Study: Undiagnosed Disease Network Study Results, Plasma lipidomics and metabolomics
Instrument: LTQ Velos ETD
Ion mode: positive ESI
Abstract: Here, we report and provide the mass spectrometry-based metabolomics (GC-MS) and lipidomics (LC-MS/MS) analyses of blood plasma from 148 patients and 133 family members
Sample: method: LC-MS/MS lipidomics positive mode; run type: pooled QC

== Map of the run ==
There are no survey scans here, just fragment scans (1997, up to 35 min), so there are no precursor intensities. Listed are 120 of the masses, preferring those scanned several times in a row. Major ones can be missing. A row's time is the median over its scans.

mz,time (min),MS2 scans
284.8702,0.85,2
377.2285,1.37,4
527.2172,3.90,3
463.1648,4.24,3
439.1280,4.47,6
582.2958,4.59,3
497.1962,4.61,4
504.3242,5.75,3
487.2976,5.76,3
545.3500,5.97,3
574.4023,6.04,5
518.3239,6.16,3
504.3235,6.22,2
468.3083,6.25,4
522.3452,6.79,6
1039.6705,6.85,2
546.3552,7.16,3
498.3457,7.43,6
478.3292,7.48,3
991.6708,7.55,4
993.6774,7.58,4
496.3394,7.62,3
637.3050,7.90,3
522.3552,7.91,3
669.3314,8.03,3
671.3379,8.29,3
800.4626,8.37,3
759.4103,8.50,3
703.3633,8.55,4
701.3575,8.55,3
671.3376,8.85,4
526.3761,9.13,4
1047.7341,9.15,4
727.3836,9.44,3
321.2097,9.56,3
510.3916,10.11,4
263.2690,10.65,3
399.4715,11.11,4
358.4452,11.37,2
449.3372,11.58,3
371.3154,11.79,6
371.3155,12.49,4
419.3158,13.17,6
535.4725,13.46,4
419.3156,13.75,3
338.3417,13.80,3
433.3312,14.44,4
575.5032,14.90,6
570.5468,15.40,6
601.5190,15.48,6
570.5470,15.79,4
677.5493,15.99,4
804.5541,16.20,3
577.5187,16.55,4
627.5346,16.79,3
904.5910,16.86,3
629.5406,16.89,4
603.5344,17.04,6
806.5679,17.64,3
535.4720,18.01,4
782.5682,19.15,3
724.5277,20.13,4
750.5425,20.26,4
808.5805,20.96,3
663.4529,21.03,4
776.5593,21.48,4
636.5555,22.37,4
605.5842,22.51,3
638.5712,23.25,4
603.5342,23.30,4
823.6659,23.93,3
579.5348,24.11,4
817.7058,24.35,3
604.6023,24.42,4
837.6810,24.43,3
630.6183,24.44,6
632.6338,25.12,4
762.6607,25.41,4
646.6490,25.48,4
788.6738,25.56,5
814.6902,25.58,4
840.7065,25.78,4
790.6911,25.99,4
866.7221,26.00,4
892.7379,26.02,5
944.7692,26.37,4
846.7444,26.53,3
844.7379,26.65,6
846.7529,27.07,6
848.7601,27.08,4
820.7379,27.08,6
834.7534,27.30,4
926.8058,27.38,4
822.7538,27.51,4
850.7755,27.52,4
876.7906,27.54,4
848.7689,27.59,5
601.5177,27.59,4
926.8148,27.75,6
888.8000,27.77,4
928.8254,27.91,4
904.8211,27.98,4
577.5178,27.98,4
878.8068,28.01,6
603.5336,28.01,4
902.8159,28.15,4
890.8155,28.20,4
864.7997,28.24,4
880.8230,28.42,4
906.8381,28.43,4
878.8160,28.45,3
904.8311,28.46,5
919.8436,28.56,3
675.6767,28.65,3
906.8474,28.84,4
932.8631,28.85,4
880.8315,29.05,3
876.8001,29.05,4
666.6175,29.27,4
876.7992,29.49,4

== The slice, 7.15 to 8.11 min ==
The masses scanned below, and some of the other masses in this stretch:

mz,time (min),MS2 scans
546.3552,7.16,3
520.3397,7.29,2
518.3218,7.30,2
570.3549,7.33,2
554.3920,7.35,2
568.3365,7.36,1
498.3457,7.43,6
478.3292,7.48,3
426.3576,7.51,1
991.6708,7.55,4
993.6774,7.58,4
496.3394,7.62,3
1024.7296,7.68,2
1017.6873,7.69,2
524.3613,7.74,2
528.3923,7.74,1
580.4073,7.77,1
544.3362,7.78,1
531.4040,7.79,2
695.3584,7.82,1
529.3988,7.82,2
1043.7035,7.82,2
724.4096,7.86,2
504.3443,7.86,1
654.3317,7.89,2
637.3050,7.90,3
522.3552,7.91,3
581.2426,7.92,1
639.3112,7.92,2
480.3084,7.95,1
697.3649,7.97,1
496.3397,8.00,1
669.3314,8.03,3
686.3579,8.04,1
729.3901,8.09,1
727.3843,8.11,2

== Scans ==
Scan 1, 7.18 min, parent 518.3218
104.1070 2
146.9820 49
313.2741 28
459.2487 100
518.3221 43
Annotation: A weak lead: LPC 16:0, C24H50NO7P, [M+Na]+.
Annotated peaks:
146.9820 = C2H5NaO4P+
313.2741 = C19H37O3+
459.2487 = C21H41NaO7P+ (C3H9N lost)
518.3221 = C24H50NNaO7P+ (precursor)

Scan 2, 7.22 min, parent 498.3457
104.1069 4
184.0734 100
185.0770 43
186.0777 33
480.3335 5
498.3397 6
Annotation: Ion formula probably C24H51NO7P+. The selected precursor is its M+2 isotope peak.

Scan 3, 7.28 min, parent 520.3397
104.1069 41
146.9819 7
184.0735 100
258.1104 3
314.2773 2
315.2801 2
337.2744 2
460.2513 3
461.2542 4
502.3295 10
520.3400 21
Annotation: Likely formula C26H50NO7P ([M+H]+, ion C26H51NO7P+). Class: Glycerophospholipids.
Annotated peaks:
104.1069 = C5H14NO+
184.0735 = C5H15NO4P+
502.3295 = C26H49NO6P+ (H2O lost)
520.3400 = C26H51NO7P+ (precursor)

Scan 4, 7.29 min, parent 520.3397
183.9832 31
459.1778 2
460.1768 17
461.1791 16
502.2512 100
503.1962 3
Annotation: Ion formula C26H51NO7P+; adduct and structure open. A better scan would help confirm this. Some main peaks are unassigned, so the spectrum may be mixed.

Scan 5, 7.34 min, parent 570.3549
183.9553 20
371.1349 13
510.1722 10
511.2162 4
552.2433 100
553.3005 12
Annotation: Ion formula C30H53NO7P+; adduct and structure open. A better scan would help confirm this. Some main peaks are unassigned, so the spectrum may be mixed.

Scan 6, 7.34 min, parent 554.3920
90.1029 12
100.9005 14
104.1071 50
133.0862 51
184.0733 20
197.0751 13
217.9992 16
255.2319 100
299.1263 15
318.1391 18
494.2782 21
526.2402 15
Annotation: Ion formula probably C26H57N3O7P+. A better scan would help confirm this.
Annotated peaks:
90.1029 = C3H12N3+
104.1071 = C5H14NO+
184.0733 = C5H15NO4P+
255.2319 = C16H31O2+

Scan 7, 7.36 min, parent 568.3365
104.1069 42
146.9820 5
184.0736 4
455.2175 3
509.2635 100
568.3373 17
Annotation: Likely formula C28H52NO7P ([M+Na]+, ion C28H52NNaO7P+). Class: Glycerophospholipids.
Annotated peaks:
104.1069 = C5H14NO+
146.9820 = C2H5NaO4P+
509.2635 = C25H43NaO7P+ (C3H9N lost)
568.3373 = C28H52NNaO7P+ (precursor)

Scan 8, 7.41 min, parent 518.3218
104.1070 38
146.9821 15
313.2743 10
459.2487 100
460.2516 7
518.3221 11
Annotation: Likely the lipid LPC 16:0 (C24H50NO7P, [M+Na]+).
Annotated peaks:
104.1070 = C5H14NO+
146.9821 = C2H5NaO4P+
313.2743 = C19H37O3+
459.2487 = C21H41NaO7P+ (C3H9N lost)
518.3221 = C24H50NNaO7P+ (precursor)

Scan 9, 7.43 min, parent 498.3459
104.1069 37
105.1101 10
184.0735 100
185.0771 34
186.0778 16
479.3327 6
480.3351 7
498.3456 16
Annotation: Ion formula C24H51NO7P+; adduct and structure open. The selected precursor is its M+2 isotope peak.

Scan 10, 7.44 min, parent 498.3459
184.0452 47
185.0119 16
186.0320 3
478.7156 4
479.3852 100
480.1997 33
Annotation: Ion formula probably C24H51NO7P+. The selected precursor is its M+2 isotope peak.

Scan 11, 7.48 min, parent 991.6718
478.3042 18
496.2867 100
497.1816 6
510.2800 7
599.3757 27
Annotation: Ion formula C48H101N2O14P2+; adduct and structure open. A better scan would help confirm this.
Annotated peaks:
478.3042 = C20H50NO7P2+

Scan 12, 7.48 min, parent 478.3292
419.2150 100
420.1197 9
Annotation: Ion formula probably C24H49NO6P+. Some main peaks are unassigned, so the spectrum may be mixed.

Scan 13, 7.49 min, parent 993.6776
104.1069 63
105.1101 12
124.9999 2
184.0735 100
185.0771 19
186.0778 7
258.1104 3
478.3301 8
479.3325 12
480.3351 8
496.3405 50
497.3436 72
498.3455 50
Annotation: Ion formula probably C48H101N2O14P2+. The selected precursor is its M+2 isotope peak.

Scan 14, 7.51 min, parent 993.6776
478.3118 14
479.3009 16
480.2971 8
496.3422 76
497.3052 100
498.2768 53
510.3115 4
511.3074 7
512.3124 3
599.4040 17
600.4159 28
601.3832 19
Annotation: Ion formula probably C48H101N2O14P2+. The selected precursor is its M+2 isotope peak.

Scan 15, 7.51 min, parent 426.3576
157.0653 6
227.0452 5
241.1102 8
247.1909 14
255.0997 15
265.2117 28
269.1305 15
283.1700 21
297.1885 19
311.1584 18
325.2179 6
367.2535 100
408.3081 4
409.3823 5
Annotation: Ion formula probably C25H48NO4+. A better scan would help confirm this. Some main peaks are unassigned, so the spectrum may be mixed.

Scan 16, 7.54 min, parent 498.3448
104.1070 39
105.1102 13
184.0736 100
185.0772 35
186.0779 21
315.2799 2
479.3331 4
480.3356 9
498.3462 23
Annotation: Ion formula probably C24H51NO7P+. The selected precursor is its M+2 isotope peak.

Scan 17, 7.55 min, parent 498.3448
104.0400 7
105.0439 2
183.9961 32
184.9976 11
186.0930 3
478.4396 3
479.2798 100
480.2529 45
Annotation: Ion formula probably C27H48NO7+. A better scan would help confirm this. Some main peaks are unassigned, so the spectrum may be mixed.

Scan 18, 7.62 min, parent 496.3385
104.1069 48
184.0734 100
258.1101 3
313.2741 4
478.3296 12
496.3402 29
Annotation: [M+H]+ of LPC 16:0, C24H50NO7P (rule-based lipid annotation).
Annotated peaks:
104.1069 = C5H14NO+
184.0734 = C5H15NO4P+
478.3296 = C24H49NO6P+ (H2O lost)
496.3402 = C24H51NO7P+ (precursor)

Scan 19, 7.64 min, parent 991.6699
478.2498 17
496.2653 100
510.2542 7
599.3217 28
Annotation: Elutes with scan 18, and together they fit one molecule, C24H50NO7P, as [M+H]+ there and [2M+H]+ here. That would make the ion C48H101N2O14P2+.

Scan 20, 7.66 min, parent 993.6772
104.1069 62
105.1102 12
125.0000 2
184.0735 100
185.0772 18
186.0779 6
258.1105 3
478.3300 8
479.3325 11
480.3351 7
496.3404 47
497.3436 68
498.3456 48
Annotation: Ion formula probably C48H101N2O14P2+. The selected precursor is its M+2 isotope peak.

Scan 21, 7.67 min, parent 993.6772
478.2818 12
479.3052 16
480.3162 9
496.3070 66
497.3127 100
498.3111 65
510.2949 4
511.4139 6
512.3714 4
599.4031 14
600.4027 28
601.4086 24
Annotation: Ion formula probably C48H101N2O14P2+. The selected precursor is its M+2 isotope peak.

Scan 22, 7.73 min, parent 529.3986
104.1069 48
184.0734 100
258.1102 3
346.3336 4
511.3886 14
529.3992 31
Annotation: Losses from the precursor: H2O to 511.3886. Formula candidates: C32H53N2O4+, score 0.74; C25H58N2O7P+, score 0.23. Top candidate: [M+H]+ of C32H52N2O4. Assuming C32H53N2O4+: peaks explained: 511.3886 C32H51N2O3+, 104.1069 C5H14NO+. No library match.

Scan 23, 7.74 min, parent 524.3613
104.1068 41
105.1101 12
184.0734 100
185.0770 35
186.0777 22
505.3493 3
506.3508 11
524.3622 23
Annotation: Ion formula C26H53NO7P+; adduct and structure open. The selected precursor is its M+2 isotope peak.

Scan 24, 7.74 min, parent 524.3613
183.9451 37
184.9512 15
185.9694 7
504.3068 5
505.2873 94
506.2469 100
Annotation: Ion formula C26H53NO7P+; adduct and structure open. The selected precursor is its M+2 isotope peak.

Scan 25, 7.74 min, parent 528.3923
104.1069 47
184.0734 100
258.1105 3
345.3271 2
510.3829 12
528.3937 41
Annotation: Losses from the precursor: H2O to 510.3829. Small ions: 104.1069 C5H14NO+. Formula candidates: C28H55N3O4P+, score 0.17. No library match.

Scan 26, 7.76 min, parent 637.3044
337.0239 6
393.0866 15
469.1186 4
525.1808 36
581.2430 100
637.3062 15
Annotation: Ion formula probably C33H51O8P2+. This ion alone may not settle the call.
Annotated peaks:
337.0239 = C11H15O8P2+
393.0866 = C15H23O8P2+
525.1808 = C25H35O8P2+ (C8H16 lost)
581.2430 = C29H43O8P2+ (C4H8 lost)
637.3062 = C33H51O8P2+ (precursor)

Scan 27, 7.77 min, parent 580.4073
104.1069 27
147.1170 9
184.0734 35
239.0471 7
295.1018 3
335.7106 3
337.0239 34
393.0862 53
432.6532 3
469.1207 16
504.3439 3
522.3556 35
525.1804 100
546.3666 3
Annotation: Ion formula probably C28H59N3O7P+. A better scan would help confirm this. Some main peaks are unassigned, so the spectrum may be mixed.

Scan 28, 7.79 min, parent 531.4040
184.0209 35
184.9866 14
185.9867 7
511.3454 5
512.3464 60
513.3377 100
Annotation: Ion formula probably C33H55O5+. A better scan would help confirm this. Some main peaks are unassigned, so the spectrum may be mixed.

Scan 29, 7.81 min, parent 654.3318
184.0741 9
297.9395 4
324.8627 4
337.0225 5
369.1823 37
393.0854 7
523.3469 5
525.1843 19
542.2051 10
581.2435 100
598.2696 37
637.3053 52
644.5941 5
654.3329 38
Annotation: Ion formula probably C33H54NO8P2+. A better scan would help confirm this.
Annotated peaks:
184.0741 = C5H15NO4P+
337.0225 = C11H15O8P2+
369.1823 = C19H30O5P+
393.0854 = C15H23O8P2+
523.3469 = C30H53O3P2+ (C3HNO5 lost)
542.2051 = C25H38NO8P2+ (C8H16 lost)
581.2435 = C29H43O8P2+ (C4H11N lost)
598.2696 = C29H46NO8P2+ (C4H8 lost)
637.3053 = C33H51O8P2+ (NH3 lost)
654.3329 = C33H54NO8P2+ (precursor)

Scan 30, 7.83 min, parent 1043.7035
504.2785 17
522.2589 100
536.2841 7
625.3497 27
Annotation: Ion formula C52H105N2O14P2+; adduct and structure open. A better scan would help confirm this. Some main peaks are unassigned, so the spectrum may be mixed.

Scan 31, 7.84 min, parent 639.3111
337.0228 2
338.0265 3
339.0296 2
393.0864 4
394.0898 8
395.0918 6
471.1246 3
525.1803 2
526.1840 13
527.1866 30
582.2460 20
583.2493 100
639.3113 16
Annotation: Losses from the precursor: C4H8 to 583.2493. Formula candidates: C34H48NaO10+, score 0.10. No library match.

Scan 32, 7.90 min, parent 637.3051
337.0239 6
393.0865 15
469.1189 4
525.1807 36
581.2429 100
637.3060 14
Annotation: Ion formula probably C33H51O8P2+. This ion alone may not settle the call.
Annotated peaks:
337.0239 = C11H15O8P2+
393.0865 = C15H23O8P2+
525.1807 = C25H35O8P2+ (C8H16 lost)
581.2429 = C29H43O8P2+ (C4H8 lost)
637.3060 = C33H51O8P2+ (precursor)

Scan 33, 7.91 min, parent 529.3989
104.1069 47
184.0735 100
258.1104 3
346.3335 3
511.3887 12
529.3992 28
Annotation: Losses from the precursor: H2O to 511.3887. Formula candidates: C32H53N2O4+, score 0.80; C25H58N2O7P+, score 0.18. Top candidate: [M+H]+ of C32H52N2O4. Assuming C32H53N2O4+: fragments: 511.3887 C32H51N2O3+, 104.1069 C5H14NO+. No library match.

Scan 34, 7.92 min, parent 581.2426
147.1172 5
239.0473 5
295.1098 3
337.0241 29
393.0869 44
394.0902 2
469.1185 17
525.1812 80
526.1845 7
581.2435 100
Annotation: Losses from the precursor: C4H8 to 525.1812. Small ions: 147.1172 C11H15+. Formula: undetermined. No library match.

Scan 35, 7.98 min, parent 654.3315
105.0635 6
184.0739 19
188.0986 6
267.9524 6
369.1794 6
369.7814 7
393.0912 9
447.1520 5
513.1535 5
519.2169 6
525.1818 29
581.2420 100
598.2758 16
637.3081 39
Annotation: Ion formula probably C33H54NO8P2+.
Ranked candidates for C33H50O8P2 [M+NH4]+:
CC(C)(C)c1ccc(OP2(=O)OCC3(CO2)COP(=O)(Oc2ccc(C(C)(C)C)cc2C(C)(C)C)OC3)c(C(C)(C)C)c1: 0.33
not listed: 0.67
Annotated peaks:
184.0739 = C5H15NO4P+
525.1818 = C25H35O8P2+ (C8H19N lost)
581.2420 = C29H43O8P2+ (C4H11N lost)
637.3081 = C33H51O8P2+ (NH3 lost)

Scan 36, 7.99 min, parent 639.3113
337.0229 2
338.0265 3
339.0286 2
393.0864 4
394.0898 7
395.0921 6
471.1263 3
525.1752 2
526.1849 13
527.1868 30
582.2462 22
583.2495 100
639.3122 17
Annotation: Losses from the precursor: C4H8 to 583.2495. Formula candidates: C34H48NaO10+, score 0.11. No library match.

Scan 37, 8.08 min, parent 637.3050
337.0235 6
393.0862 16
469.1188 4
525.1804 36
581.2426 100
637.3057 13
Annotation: Ion formula probably C33H51O8P2+. This ion alone may not settle the call.
Annotated peaks:
337.0235 = C11H15O8P2+
393.0862 = C15H23O8P2+
469.1188 = C21H27O8P2+ (C12H24 lost)
525.1804 = C25H35O8P2+ (C8H16 lost)
581.2426 = C29H43O8P2+ (C4H8 lost)
637.3057 = C33H51O8P2+ (precursor)

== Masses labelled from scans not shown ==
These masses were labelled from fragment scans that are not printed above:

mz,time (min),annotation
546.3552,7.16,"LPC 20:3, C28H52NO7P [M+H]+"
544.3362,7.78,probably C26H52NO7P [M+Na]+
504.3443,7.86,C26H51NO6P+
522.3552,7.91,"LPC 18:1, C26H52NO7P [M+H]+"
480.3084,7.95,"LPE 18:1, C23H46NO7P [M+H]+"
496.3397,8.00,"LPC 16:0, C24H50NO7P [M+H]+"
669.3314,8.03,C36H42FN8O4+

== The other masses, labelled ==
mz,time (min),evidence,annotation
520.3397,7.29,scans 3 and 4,probably C26H50NO7P [M+H]+
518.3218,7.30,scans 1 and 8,"likely LPC 16:0, C24H50NO7P [M+Na]+"
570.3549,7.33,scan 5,probably C30H53NO7P+ (the spectrum may be mixed)
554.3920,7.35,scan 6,tentatively C26H57N3O7P+
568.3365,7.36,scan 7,probably C28H52NO7P [M+Na]+
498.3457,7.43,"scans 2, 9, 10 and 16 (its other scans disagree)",perhaps an isotope peak of C24H51NO7P+
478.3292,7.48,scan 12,tentatively C24H49NO6P+ (the spectrum may be mixed)
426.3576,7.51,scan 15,tentatively C25H48NO4+ (the spectrum may be mixed)
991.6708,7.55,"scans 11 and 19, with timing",probably [2M+H]+ of the molecule that gives 496.3394 (LPC 16:0)
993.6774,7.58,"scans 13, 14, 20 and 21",perhaps an isotope peak of C48H101N2O14P2+
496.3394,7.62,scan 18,"LPC 16:0, C24H50NO7P [M+H]+"
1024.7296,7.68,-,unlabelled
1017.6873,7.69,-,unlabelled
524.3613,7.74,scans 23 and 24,perhaps an isotope peak of C26H53NO7P+
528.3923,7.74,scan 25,unlabelled
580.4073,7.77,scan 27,tentatively C28H59N3O7P+ (the spectrum may be mixed)
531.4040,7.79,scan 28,tentatively C33H55O5+ (the spectrum may be mixed)
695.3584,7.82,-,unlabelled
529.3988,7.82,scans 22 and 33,unlabelled
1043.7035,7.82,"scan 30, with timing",probably [2M+H]+ of the molecule that gives 544.3362 (C26H52NO7P)
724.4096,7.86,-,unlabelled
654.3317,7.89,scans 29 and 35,tentatively C33H54NO8P2+
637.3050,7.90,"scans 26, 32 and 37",tentatively C33H51O8P2+
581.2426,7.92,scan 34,unlabelled
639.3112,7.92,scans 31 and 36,unlabelled
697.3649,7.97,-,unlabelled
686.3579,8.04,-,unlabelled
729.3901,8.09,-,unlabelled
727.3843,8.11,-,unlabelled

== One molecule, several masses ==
- At 7.62 min, 2 masses probably come from one molecule, LPC 16:0 (C24H50NO7P): 496.3394 [M+H]+ and 991.6708 [2M+H]+.
- At 7.78 min, 2 masses probably come from one molecule, C26H52NO7P: 544.3362 [M+Na]+ and 1043.7035 [2M+H]+.